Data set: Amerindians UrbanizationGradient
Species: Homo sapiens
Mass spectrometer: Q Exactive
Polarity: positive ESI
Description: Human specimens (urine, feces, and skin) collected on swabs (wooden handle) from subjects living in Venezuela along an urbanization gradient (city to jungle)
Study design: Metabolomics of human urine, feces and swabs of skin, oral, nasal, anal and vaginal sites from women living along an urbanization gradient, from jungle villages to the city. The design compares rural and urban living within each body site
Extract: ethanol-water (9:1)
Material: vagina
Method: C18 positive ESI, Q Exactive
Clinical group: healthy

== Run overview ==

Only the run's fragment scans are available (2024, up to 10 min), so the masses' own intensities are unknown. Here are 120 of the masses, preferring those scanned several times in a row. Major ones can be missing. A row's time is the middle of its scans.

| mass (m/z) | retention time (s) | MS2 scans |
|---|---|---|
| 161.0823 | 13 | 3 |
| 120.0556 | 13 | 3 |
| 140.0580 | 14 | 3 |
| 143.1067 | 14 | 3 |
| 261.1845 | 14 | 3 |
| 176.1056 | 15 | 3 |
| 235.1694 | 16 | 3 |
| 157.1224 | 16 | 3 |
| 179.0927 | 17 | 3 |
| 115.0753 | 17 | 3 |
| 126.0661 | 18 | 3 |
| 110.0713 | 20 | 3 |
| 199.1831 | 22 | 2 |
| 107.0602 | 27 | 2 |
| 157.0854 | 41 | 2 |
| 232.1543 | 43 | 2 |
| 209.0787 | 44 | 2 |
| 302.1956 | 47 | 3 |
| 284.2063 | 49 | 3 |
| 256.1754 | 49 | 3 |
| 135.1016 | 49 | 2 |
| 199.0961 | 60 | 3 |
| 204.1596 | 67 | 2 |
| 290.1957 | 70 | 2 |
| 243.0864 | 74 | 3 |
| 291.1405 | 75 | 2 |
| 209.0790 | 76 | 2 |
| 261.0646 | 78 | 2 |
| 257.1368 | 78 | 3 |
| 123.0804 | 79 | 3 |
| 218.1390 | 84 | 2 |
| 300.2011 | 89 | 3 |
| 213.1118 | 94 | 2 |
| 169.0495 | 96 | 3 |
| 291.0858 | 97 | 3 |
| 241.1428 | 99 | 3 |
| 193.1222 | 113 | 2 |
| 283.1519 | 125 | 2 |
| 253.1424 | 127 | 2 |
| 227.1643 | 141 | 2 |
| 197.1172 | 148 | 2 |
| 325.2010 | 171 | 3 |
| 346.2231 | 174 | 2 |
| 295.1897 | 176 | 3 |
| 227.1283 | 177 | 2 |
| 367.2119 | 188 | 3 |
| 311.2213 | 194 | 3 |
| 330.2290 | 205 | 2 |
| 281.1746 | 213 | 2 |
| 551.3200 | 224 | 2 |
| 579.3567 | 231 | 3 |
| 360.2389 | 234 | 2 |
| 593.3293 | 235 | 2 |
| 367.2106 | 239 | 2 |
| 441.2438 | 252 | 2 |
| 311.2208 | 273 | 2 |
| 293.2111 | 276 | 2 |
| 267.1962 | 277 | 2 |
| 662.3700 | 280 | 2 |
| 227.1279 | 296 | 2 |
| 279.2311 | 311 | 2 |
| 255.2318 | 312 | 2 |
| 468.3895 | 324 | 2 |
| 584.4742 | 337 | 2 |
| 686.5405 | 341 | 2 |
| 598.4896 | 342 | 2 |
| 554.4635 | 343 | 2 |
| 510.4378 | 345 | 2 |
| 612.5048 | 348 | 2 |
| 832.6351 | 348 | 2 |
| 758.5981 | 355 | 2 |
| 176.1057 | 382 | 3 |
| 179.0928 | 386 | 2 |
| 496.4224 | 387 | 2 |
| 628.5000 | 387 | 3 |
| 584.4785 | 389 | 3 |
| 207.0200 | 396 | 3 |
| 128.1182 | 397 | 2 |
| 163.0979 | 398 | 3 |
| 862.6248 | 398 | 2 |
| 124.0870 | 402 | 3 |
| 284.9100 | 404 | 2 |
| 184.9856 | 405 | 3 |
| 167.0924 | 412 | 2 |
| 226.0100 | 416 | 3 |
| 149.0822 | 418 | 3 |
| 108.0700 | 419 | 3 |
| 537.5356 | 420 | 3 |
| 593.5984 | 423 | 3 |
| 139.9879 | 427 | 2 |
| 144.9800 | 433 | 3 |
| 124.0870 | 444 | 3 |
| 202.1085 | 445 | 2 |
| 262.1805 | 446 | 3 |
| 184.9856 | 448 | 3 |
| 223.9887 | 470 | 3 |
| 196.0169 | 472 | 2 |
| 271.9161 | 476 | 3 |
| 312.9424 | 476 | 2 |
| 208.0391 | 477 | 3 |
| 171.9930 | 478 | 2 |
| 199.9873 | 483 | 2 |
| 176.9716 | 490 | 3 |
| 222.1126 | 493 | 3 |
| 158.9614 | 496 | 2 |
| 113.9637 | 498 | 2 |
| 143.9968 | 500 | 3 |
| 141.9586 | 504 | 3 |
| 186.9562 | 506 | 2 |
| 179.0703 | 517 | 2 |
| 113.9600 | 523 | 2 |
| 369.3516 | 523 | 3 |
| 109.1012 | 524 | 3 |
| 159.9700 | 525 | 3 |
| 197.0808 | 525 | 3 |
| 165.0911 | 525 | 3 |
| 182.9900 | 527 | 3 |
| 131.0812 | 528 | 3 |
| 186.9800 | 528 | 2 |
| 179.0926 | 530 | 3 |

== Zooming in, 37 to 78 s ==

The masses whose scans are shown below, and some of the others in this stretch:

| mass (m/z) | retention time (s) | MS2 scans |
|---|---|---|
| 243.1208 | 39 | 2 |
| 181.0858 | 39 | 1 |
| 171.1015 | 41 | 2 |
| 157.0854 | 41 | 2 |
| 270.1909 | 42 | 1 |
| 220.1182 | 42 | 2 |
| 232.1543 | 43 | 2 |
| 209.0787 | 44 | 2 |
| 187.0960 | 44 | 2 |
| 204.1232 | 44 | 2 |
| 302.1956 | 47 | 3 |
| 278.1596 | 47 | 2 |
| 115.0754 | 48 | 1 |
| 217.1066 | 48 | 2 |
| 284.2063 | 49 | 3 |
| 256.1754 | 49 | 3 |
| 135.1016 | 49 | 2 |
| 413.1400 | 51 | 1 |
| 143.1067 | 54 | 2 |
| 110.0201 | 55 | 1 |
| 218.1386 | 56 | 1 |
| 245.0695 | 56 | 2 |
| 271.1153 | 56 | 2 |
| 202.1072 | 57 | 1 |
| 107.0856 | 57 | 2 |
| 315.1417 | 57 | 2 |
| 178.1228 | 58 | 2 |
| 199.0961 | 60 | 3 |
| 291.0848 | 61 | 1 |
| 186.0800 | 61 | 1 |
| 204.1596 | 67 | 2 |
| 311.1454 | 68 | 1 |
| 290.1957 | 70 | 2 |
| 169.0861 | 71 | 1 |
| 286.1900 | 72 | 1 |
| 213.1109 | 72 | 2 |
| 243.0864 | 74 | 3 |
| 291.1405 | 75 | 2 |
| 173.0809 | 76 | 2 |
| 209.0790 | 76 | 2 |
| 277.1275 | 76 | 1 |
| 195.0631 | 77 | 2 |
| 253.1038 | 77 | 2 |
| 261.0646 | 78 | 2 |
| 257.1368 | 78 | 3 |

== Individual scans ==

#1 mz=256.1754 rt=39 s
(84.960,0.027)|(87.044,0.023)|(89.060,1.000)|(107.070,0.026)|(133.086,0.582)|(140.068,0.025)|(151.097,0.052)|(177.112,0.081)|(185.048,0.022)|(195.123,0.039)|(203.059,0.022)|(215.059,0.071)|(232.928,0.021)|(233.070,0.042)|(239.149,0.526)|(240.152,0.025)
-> Formula C10H22O6, ion [M+NH4]+. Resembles pentaethylene glycol (OCCOCCOCCOCCOCCO) but not peak for peak; possibly an isomer.
Peak formulas, by exact mass: m/z 177.112 C8H17O4+; m/z 133.086 C6H13O3+; m/z 89.060 C4H9O2+; m/z 87.044 C4H7O2+

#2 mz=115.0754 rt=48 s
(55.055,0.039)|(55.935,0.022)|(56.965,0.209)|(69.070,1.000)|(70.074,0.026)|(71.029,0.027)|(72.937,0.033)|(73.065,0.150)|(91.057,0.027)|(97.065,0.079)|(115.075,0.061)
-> C6H11O2+; most likely C6H10O2 as [M+H]+. No structure assigned. (p = 0.96).
Peak formulas, by exact mass: m/z 115.075 precursor; m/z 97.065 C6H9O+ loss of H2O; m/z 73.065 C4H9O+ loss of C2H2O; m/z 69.070 C5H9+ loss of CH2O2
Possible structures for C6H10O2 [M+H]+ (probability): Caprolactone, O=C1CCCCCO1 26%; 5-Hexanolide, CC1CCCC(=O)O1 5%; Gamma-Caprolactone, CCC1CCC(=O)O1 4%; not listed 65%

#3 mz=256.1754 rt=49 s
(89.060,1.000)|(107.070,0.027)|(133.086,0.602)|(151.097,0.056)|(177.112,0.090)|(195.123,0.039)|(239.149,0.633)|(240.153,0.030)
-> pentaethylene glycol, OCCOCCOCCOCCOCCO; C10H22O6, [M+NH4]+. No standard was run. (p = 0.91). Class: Organooxygen compounds.
Peak formulas, by exact mass: m/z 239.149 C10H23O6+ loss of NH3; m/z 177.112 C8H17O4+; m/z 151.097 C6H15O4+; m/z 133.086 C6H13O3+; m/z 89.060 C4H9O2+
Possible structures for C10H22O6 [M+NH4]+ (probability): pentaethylene glycol, OCCOCCOCCOCCOCCO 91%; not listed 9%

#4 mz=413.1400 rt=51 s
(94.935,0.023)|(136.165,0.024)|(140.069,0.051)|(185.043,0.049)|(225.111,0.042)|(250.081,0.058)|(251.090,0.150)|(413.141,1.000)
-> C17H26NaO10+; most likely C17H26O10 as [M+Na]+. No structure assigned. (p = 0.95).
Peak formulas, by exact mass: m/z 413.141 precursor; m/z 251.090 C11H16NaO5+; m/z 250.081 C11H15NaO5+•; m/z 225.111 C10H18NaO4+; m/z 185.043 C6H10NaO5+
Possible structures for C17H26O10 [M+Na]+ (probability): COc1cc(CC(O)CO)cc(OC)c1OC1OC(CO)C(O)C(O)C1O 48%; not listed 52%

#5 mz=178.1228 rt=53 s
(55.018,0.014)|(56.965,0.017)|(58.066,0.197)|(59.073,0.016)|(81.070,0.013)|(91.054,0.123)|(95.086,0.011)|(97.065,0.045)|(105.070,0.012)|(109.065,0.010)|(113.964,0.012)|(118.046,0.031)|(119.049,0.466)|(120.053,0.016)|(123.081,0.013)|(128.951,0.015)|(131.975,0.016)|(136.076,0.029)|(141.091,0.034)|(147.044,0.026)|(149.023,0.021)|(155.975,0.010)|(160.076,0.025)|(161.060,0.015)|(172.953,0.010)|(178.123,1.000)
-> Ion formula C11H16NO+; adduct and structure open. (p = 1.00).
Peak formulas, by exact mass: m/z 178.123 precursor; m/z 136.076 C8H10NO+ loss of C3H6; m/z 119.049 C8H7O+ loss of C3H9N; m/z 97.065 C6H9O+ loss of C5H7N; m/z 91.054 C7H7+ loss of C4H9NO; m/z 58.066 C3H8N+
Possible structures for C11H16NO [M]+ (probability): (3-formylphenyl)methyl-trimethylazanium, C[N+](C)(C)Cc1cccc(C=O)c1 29%; (2-formylphenyl)methyl-trimethylazanium, C[N+](C)(C)Cc1ccccc1C=O 27%; trimethyl(phenacyl)azanium, C[N+](C)(C)CC(=O)c1ccccc1 16%; (4-formylphenyl)methyl-trimethylazanium, C[N+](C)(C)Cc1ccc(C=O)cc1 4%; not listed 24%

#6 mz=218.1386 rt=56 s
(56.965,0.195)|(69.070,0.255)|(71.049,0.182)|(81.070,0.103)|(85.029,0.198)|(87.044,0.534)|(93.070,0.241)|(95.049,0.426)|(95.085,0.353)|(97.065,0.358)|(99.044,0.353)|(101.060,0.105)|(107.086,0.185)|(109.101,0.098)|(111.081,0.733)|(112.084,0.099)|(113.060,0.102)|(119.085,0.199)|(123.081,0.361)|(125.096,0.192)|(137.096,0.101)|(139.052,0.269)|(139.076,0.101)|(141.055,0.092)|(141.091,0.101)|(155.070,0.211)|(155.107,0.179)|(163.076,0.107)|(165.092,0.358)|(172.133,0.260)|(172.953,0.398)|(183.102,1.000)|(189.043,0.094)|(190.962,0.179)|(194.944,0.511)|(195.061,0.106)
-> Ion formula C10H20NO4+; adduct and structure open. (p = 1.00).
Peak formulas, by exact mass: m/z 183.102 C10H15O3+ loss of H2O + NH3; m/z 172.133 C9H18NO2+ loss of CH2O2; m/z 165.092 C10H13O2+ loss of 2 H2O + NH3; m/z 155.107 C9H15O2+ loss of CH5NO2; m/z 155.070 C8H11O3+; m/z 141.091 C8H13O2+ loss of C2H7NO2; m/z 141.055 C7H9O3+; m/z 139.076 C8H11O2+; m/z 137.096 C9H13O+; m/z 119.085 C9H11+; m/z 113.060 C6H9O2+; m/z 111.081 C7H11O+; m/z 109.101 C8H13+; m/z 107.086 C8H11+; m/z 101.060 C5H9O2+; m/z 99.044 C5H7O2+; m/z 97.065 C6H9O+; m/z 95.085 C7H11+; m/z 95.049 C6H7O+; m/z 93.070 C7H9+; m/z 87.044 C4H7O2+; m/z 85.029 C4H5O2+; m/z 81.070 C6H9+; m/z 71.049 C4H7O+; m/z 69.070 C5H9+

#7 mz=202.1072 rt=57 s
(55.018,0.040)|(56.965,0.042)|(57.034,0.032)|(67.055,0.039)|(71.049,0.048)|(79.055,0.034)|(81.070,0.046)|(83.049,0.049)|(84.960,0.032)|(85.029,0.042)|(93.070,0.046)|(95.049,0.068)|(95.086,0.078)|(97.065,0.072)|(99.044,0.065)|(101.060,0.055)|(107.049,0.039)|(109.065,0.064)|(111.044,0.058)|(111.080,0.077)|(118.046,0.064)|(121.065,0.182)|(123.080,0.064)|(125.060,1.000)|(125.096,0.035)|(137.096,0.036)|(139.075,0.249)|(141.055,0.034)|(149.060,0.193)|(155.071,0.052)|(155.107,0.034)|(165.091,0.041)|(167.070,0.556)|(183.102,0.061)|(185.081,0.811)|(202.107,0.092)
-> Ion formula C9H16NO4+; adduct and structure open. (p = 1.00).
Peak formulas, by exact mass: m/z 202.107 precursor; m/z 185.081 C9H13O4+ loss of NH3; m/z 167.070 C9H11O3+ loss of H2O + NH3; m/z 155.071 C8H11O3+ loss of CH5NO; m/z 149.060 C9H9O2+ loss of 2 H2O + NH3; m/z 139.075 C8H11O2+ loss of CH5NO2; m/z 125.060 C7H9O2+ loss of C2H7NO2; m/z 121.065 C8H9O+; m/z 111.080 C7H11O+ loss of C2H5NO3; m/z 111.044 C6H7O2+ loss of C3H9NO2; m/z 109.065 C7H9O+ loss of C2H7NO3; m/z 101.060 C5H9O2+; m/z 99.044 C5H7O2+; m/z 97.065 C6H9O+; m/z 95.086 C7H11+; m/z 95.049 C6H7O+; m/z 93.070 C7H9+; m/z 85.029 C4H5O2+; m/z 83.049 C5H7O+; m/z 81.070 C6H9+; m/z 71.049 C4H7O+; m/z 55.018 C3H3O+

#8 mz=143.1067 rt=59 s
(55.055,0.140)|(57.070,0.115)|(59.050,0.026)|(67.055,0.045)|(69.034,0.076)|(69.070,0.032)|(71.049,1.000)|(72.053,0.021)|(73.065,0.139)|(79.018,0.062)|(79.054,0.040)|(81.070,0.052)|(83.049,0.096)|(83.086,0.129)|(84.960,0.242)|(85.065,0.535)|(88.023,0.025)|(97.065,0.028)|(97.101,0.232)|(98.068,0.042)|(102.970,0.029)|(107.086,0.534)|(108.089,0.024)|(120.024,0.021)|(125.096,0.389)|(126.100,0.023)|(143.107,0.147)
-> Ion formula C8H15O2+; adduct and structure open. (p = 1.00).
Peak formulas, by exact mass: m/z 143.107 precursor; m/z 107.086 C8H11+ loss of 2 H2O; m/z 97.101 C7H13+ loss of CH2O2; m/z 85.065 C5H9O+ loss of C3H6O; m/z 83.086 C6H11+ loss of C2H4O2; m/z 83.049 C5H7O+ loss of C3H8O; m/z 81.070 C6H9+ loss of C2H6O2; m/z 73.065 C4H9O+ loss of C4H6O; m/z 71.049 C4H7O+ loss of C4H8O; m/z 69.034 C4H5O+ loss of C4H10O; m/z 67.055 C5H7+ loss of C3H8O2; m/z 57.070 C4H9+ loss of C4H6O2; m/z 55.055 C4H7+ loss of C4H8O2

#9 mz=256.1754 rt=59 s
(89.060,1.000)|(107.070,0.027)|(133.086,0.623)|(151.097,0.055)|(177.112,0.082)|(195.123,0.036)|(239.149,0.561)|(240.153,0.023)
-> pentaethylene glycol, OCCOCCOCCOCCOCCO; C10H22O6, [M+NH4]+. No standard was run. (p = 0.91). Class: Organooxygen compounds.
Peak formulas, by exact mass: m/z 239.149 C10H23O6+ loss of NH3; m/z 177.112 C8H17O4+; m/z 151.097 C6H15O4+; m/z 133.086 C6H13O3+; m/z 89.060 C4H9O2+
Possible structures for C10H22O6 [M+NH4]+ (probability): pentaethylene glycol, OCCOCCOCCOCCOCCO 91%; not listed 9%

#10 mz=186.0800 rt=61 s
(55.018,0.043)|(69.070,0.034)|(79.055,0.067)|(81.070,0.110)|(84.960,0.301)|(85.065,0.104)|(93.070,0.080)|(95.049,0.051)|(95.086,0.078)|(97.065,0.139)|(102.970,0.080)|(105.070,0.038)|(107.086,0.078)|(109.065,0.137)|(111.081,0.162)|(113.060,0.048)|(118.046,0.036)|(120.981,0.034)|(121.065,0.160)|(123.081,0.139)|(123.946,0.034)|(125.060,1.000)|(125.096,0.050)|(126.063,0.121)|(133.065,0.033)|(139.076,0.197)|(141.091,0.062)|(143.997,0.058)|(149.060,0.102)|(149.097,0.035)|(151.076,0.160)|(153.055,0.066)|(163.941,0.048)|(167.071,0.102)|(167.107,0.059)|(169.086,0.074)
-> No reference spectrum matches. Formula: undetermined. Fragments with one fitting formula: 111.081 C7H11O+, 109.065 C7H9O+, 107.086 C8H11+, 95.086 C7H11+, 93.070 C7H9+, 81.070 C6H9+, 79.055 C6H7+.

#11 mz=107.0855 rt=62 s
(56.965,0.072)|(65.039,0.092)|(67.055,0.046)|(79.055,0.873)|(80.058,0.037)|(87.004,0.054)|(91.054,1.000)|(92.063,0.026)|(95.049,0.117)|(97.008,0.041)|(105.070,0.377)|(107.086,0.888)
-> Ion formula C8H11+; adduct and structure open. (p = 1.00).
Peak formulas, by exact mass: m/z 107.086 precursor; m/z 91.054 C7H7+ loss of CH4; m/z 79.055 C6H7+ loss of C2H4; m/z 67.055 C5H7+ loss of C3H4; m/z 65.039 C5H5+ loss of C3H6

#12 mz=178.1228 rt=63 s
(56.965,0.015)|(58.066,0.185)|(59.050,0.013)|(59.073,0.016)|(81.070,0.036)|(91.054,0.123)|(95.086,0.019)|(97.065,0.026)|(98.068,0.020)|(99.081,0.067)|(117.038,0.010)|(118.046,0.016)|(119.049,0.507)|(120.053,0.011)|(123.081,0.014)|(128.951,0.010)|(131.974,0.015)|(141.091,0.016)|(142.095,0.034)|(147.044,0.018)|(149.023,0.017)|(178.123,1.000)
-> Ion formula C11H16NO+; adduct and structure open. (p = 1.00).
Peak formulas, by exact mass: m/z 178.123 precursor; m/z 119.049 C8H7O+ loss of C3H9N; m/z 99.081 C6H11O+ loss of C5H5N; m/z 97.065 C6H9O+ loss of C5H7N; m/z 91.054 C7H7+ loss of C4H9NO; m/z 81.070 C6H9+ loss of C5H7NO; m/z 58.066 C3H8N+
Possible structures for C11H16NO [M]+ (probability): (3-formylphenyl)methyl-trimethylazanium, C[N+](C)(C)Cc1cccc(C=O)c1 29%; (2-formylphenyl)methyl-trimethylazanium, C[N+](C)(C)Cc1ccccc1C=O 27%; trimethyl(phenacyl)azanium, C[N+](C)(C)CC(=O)c1ccccc1 16%; (4-formylphenyl)methyl-trimethylazanium, C[N+](C)(C)Cc1ccc(C=O)cc1 4%; not listed 24%

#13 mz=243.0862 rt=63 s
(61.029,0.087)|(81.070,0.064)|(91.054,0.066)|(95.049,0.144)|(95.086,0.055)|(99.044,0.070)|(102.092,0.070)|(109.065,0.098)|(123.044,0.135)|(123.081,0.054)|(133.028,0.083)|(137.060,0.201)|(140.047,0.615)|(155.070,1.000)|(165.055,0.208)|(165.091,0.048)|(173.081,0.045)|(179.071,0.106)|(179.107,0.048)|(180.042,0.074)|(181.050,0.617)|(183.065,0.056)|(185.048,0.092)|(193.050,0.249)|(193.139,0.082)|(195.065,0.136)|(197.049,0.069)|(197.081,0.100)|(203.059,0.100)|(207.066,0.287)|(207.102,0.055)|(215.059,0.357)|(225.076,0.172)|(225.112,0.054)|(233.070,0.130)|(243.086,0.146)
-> C11H15O6+; most likely C11H14O6 as [M+H]+. No structure assigned. (p = 0.98). Class: Organooxygen compounds.
Peak formulas, by exact mass: m/z 243.086 precursor; m/z 225.076 C11H13O5+ loss of H2O; m/z 207.066 C11H11O4+ loss of 2 H2O; m/z 197.081 C10H13O4+ loss of CH2O2; m/z 195.065 C10H11O4+ loss of CH4O2; m/z 193.050 C10H9O4+; m/z 183.065 C9H11O4+ loss of C2H4O2; m/z 181.050 C9H9O4+ loss of C2H6O2; m/z 179.071 C10H11O3+ loss of CH2O2 + H2O; m/z 173.081 C8H13O4+ loss of C3H2O2; m/z 165.091 C10H13O2+ loss of CH2O4; m/z 165.055 C9H9O3+ loss of C2H6O3; m/z 155.070 C8H11O3+ loss of C3H4O3; m/z 140.047 C7H8O3+•; m/z 137.060 C8H9O2+; m/z 133.028 C8H5O2+; m/z 123.044 C7H7O2+; m/z 109.065 C7H9O+; m/z 99.044 C5H7O2+; m/z 95.086 C7H11+; m/z 95.049 C6H7O+; m/z 91.054 C7H7+; m/z 81.070 C6H9+; m/z 61.029 C2H5O2+
Possible structures for C11H14O6 [M+H]+ (probability): 2,3-dihydroxy-1-(4-hydroxy-3,5-dimethoxyphenyl)propan-1-one, COc1cc(C(=O)C(O)CO)cc(OC)c1O 48%; methyl 2-hydroxy-2-(4-hydroxy-3,5-dimethoxyphenyl)acetate, COC(=O)C(O)c1cc(OC)c(O)c(OC)c1 4%; not listed 48%

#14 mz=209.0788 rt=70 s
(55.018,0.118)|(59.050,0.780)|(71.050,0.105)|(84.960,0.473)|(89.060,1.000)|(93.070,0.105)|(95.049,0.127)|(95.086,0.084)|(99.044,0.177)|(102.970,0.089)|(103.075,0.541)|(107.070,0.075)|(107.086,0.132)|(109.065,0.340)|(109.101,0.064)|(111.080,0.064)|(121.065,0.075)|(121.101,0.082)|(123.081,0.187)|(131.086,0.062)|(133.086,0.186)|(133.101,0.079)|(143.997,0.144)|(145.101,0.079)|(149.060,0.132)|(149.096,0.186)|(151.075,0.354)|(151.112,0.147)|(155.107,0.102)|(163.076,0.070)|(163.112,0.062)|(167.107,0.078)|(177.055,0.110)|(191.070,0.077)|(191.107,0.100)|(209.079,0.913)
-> Ion formula C9H14NaO4+; adduct and structure open. Another ion of the same compound would help confirm this. (p = 0.94).
Peak formulas, by exact mass: m/z 209.079 precursor; m/z 151.075 C9H11O2+; m/z 149.060 C9H9O2+; m/z 133.086 C6H13O3+ loss of C3HNaO; m/z 121.065 C8H9O+; m/z 111.080 C7H11O+ loss of C2H3NaO3; m/z 109.065 C7H9O+; m/z 107.086 C8H11+; m/z 107.070 C4H11O3+; m/z 103.075 C5H11O2+; m/z 99.044 C5H7O2+; m/z 95.086 C7H11+; m/z 95.049 C6H7O+; m/z 93.070 C7H9+; m/z 89.060 C4H9O2+; m/z 71.050 C4H7O+; m/z 59.050 C3H7O+; m/z 55.018 C3H3O+

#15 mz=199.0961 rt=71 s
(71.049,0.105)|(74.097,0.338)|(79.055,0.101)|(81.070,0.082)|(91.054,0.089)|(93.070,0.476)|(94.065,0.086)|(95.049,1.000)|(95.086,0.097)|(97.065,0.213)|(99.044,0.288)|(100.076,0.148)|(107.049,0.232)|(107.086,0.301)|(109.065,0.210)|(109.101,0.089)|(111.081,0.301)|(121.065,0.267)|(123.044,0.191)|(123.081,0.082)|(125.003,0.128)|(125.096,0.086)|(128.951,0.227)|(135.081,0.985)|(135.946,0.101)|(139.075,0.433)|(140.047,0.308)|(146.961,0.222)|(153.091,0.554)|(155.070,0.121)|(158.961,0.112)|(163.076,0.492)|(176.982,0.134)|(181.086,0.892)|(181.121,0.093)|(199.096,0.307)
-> C10H15O4+; most likely C10H14O4 as [M+H]+. No structure assigned. (p = 0.91).
Peak formulas, by exact mass: m/z 199.096 precursor; m/z 181.086 C10H13O3+ loss of H2O; m/z 163.076 C10H11O2+ loss of 2 H2O; m/z 155.070 C8H11O3+ loss of C2H4O; m/z 153.091 C9H13O2+ loss of CH2O2; m/z 140.047 C7H8O3+•; m/z 139.075 C8H11O2+ loss of C2H4O2; m/z 135.081 C9H11O+ loss of CH2O2 + H2O; m/z 123.044 C7H7O2+ loss of C3H8O2; m/z 121.065 C8H9O+ loss of C2H6O3; m/z 111.081 C7H11O+ loss of C3H4O3; m/z 109.101 C8H13+ loss of C2H2O4; m/z 109.065 C7H9O+ loss of C3H6O3; m/z 107.086 C8H11+ loss of C2H4O4; m/z 107.049 C7H7O+ loss of C3H8O3; m/z 99.044 C5H7O2+; m/z 97.065 C6H9O+; m/z 95.086 C7H11+; m/z 95.049 C6H7O+; m/z 93.070 C7H9+; m/z 91.054 C7H7+; m/z 81.070 C6H9+; m/z 79.055 C6H7+; m/z 71.049 C4H7O+

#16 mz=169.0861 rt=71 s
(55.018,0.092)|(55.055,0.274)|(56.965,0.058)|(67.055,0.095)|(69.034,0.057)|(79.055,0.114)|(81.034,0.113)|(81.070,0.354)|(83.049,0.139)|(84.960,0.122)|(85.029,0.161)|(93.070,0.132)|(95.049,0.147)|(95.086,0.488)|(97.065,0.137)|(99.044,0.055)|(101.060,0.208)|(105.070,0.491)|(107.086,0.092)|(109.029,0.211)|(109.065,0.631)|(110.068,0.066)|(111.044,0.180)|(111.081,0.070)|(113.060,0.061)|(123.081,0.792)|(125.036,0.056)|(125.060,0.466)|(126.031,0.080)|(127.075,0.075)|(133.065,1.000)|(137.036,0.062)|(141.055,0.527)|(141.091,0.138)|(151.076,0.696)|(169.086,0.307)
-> Ion formula C9H13O3+; adduct and structure open. (p = 1.00).
Peak formulas, by exact mass: m/z 169.086 precursor; m/z 151.076 C9H11O2+ loss of H2O; m/z 141.091 C8H13O2+ loss of CO; m/z 141.055 C7H9O3+ loss of C2H4; m/z 133.065 C9H9O+ loss of 2 H2O; m/z 127.075 C7H11O2+ loss of C2H2O; m/z 125.060 C7H9O2+ loss of C2H4O; m/z 113.060 C6H9O2+ loss of C3H4O; m/z 111.081 C7H11O+ loss of C2H2O2; m/z 111.044 C6H7O2+ loss of C3H6O; m/z 109.065 C7H9O+ loss of C2H4O2; m/z 109.029 C6H5O2+ loss of C3H8O; m/z 107.086 C8H11+ loss of CH2O3; m/z 105.070 C8H9+ loss of CH2O2 + H2O; m/z 101.060 C5H9O2+ loss of C4H4O; m/z 99.044 C5H7O2+ loss of C4H6O; m/z 97.065 C6H9O+ loss of C3H4O2; m/z 95.086 C7H11+ loss of C2H2O3; m/z 95.049 C6H7O+ loss of C3H6O2; m/z 93.070 C7H9+ loss of C2H4O3; m/z 85.029 C4H5O2+ loss of C5H8O; m/z 83.049 C5H7O+ loss of C4H6O2; m/z 81.070 C6H9+ loss of C3H4O3; m/z 81.034 C5H5O+ loss of C4H8O2; m/z 79.055 C6H7+ loss of C3H6O3; m/z 69.034 C4H5O+; m/z 67.055 C5H7+; m/z 55.055 C4H7+; m/z 55.018 C3H3O+

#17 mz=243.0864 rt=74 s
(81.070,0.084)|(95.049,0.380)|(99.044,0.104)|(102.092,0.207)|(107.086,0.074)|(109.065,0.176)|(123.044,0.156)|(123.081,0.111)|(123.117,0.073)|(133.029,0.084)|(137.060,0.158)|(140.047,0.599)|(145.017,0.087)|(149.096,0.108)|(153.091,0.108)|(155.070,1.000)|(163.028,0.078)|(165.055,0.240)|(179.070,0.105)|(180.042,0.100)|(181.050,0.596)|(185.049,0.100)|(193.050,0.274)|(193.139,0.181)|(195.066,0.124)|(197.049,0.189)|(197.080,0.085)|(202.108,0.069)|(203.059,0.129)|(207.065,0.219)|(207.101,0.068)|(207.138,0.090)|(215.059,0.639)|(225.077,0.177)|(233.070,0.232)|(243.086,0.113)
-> C11H15O6+; most likely C11H14O6 as [M+H]+. No structure assigned. (p = 0.95).
Peak formulas, by exact mass: m/z 243.086 precursor; m/z 225.077 C11H13O5+ loss of H2O; m/z 207.065 C11H11O4+ loss of 2 H2O; m/z 197.080 C10H13O4+ loss of CH2O2; m/z 195.066 C10H11O4+ loss of CH4O2; m/z 193.050 C10H9O4+; m/z 181.050 C9H9O4+ loss of C2H6O2; m/z 180.042 C9H8O4+•; m/z 179.070 C10H11O3+ loss of CH2O2 + H2O; m/z 165.055 C9H9O3+ loss of C2H6O3; m/z 155.070 C8H11O3+ loss of C3H4O3; m/z 153.091 C9H13O2+ loss of C2H2O4; m/z 140.047 C7H8O3+•; m/z 137.060 C8H9O2+; m/z 133.029 C8H5O2+; m/z 123.044 C7H7O2+; m/z 109.065 C7H9O+; m/z 107.086 C8H11+; m/z 99.044 C5H7O2+; m/z 95.049 C6H7O+; m/z 81.070 C6H9+
Possible structures for C11H14O6 [M+H]+ (probability): 2,3-dihydroxy-1-(4-hydroxy-3,5-dimethoxyphenyl)propan-1-one, COc1cc(C(=O)C(O)CO)cc(OC)c1O 48%; methyl 2-hydroxy-2-(4-hydroxy-3,5-dimethoxyphenyl)acetate, COC(=O)C(O)c1cc(OC)c(O)c(OC)c1 4%; not listed 48%

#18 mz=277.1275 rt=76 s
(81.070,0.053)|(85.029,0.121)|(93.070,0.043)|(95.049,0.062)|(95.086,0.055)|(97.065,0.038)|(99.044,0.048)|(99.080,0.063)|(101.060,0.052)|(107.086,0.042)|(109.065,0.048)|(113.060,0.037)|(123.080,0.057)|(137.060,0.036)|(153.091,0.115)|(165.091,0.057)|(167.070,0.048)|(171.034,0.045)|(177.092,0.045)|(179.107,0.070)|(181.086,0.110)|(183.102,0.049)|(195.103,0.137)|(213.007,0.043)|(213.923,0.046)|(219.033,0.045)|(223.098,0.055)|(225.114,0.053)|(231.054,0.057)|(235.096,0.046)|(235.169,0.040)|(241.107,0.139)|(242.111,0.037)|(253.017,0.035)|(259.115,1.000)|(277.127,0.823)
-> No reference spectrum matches. Formula: undetermined. Precursor loses 2 H2O to 241.107. Fragments with one fitting formula: 101.060 C5H9O2+, 99.080 C6H11O+, 95.086 C7H11+, 85.029 C4H5O2+, 81.070 C6H9+.

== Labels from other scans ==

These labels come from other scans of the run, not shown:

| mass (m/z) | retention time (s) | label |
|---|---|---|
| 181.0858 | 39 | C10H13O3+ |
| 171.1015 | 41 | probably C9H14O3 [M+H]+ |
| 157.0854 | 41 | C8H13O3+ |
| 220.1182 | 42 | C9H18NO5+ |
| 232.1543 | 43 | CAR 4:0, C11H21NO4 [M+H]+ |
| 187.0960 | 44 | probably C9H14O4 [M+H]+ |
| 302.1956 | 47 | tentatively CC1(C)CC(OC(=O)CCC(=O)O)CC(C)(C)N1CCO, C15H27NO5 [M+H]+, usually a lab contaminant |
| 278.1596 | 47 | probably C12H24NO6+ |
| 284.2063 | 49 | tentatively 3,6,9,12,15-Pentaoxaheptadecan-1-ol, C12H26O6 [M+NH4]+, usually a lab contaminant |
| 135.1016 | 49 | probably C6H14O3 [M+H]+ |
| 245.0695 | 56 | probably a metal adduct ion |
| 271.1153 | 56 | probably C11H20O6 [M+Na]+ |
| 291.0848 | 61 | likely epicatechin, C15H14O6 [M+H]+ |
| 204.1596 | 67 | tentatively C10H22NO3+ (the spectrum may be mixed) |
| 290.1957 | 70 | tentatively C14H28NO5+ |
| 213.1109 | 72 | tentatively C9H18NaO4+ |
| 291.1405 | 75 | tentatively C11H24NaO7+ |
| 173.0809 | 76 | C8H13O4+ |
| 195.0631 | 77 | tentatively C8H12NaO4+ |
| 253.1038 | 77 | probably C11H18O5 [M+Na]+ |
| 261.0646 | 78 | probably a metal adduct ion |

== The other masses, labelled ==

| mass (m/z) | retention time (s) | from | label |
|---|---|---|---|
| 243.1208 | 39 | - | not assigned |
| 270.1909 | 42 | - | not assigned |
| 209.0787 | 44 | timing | probably [M+Na]+ of the molecule that gives 187.0960 (C9H14O4) |
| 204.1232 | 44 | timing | probably [M+NH4]+ of the molecule that gives 187.0960 (C9H14O4) |
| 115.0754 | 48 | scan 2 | probably C6H10O2 [M+H]+ |
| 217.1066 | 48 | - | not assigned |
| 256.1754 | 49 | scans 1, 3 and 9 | pentaethylene glycol, C10H22O6 [M+NH4]+, usually a lab contaminant |
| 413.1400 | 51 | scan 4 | probably C17H26O10 [M+Na]+ |
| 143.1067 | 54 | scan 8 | C8H15O2+ |
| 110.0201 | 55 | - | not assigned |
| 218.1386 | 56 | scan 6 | C10H20NO4+ |
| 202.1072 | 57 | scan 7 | C9H16NO4+ |
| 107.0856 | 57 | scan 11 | C8H11+ |
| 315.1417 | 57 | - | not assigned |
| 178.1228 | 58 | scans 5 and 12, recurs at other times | C11H16NO+ (perhaps background, or a peak's tail) |
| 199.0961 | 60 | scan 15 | probably C10H14O4 [M+H]+ |
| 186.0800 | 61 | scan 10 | not assigned |
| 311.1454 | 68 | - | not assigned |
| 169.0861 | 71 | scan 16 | C9H13O3+ |
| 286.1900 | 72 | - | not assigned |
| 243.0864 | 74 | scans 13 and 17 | probably C11H14O6 [M+H]+ |
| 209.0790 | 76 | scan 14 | probably C9H14NaO4+ |
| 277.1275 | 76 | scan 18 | not assigned |
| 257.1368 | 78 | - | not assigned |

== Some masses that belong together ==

- At 44 s, 3 masses probably come from one molecule, C9H14O4: 187.0960 [M+H]+, 209.0787 [M+Na]+ and 204.1232 [M+NH4]+.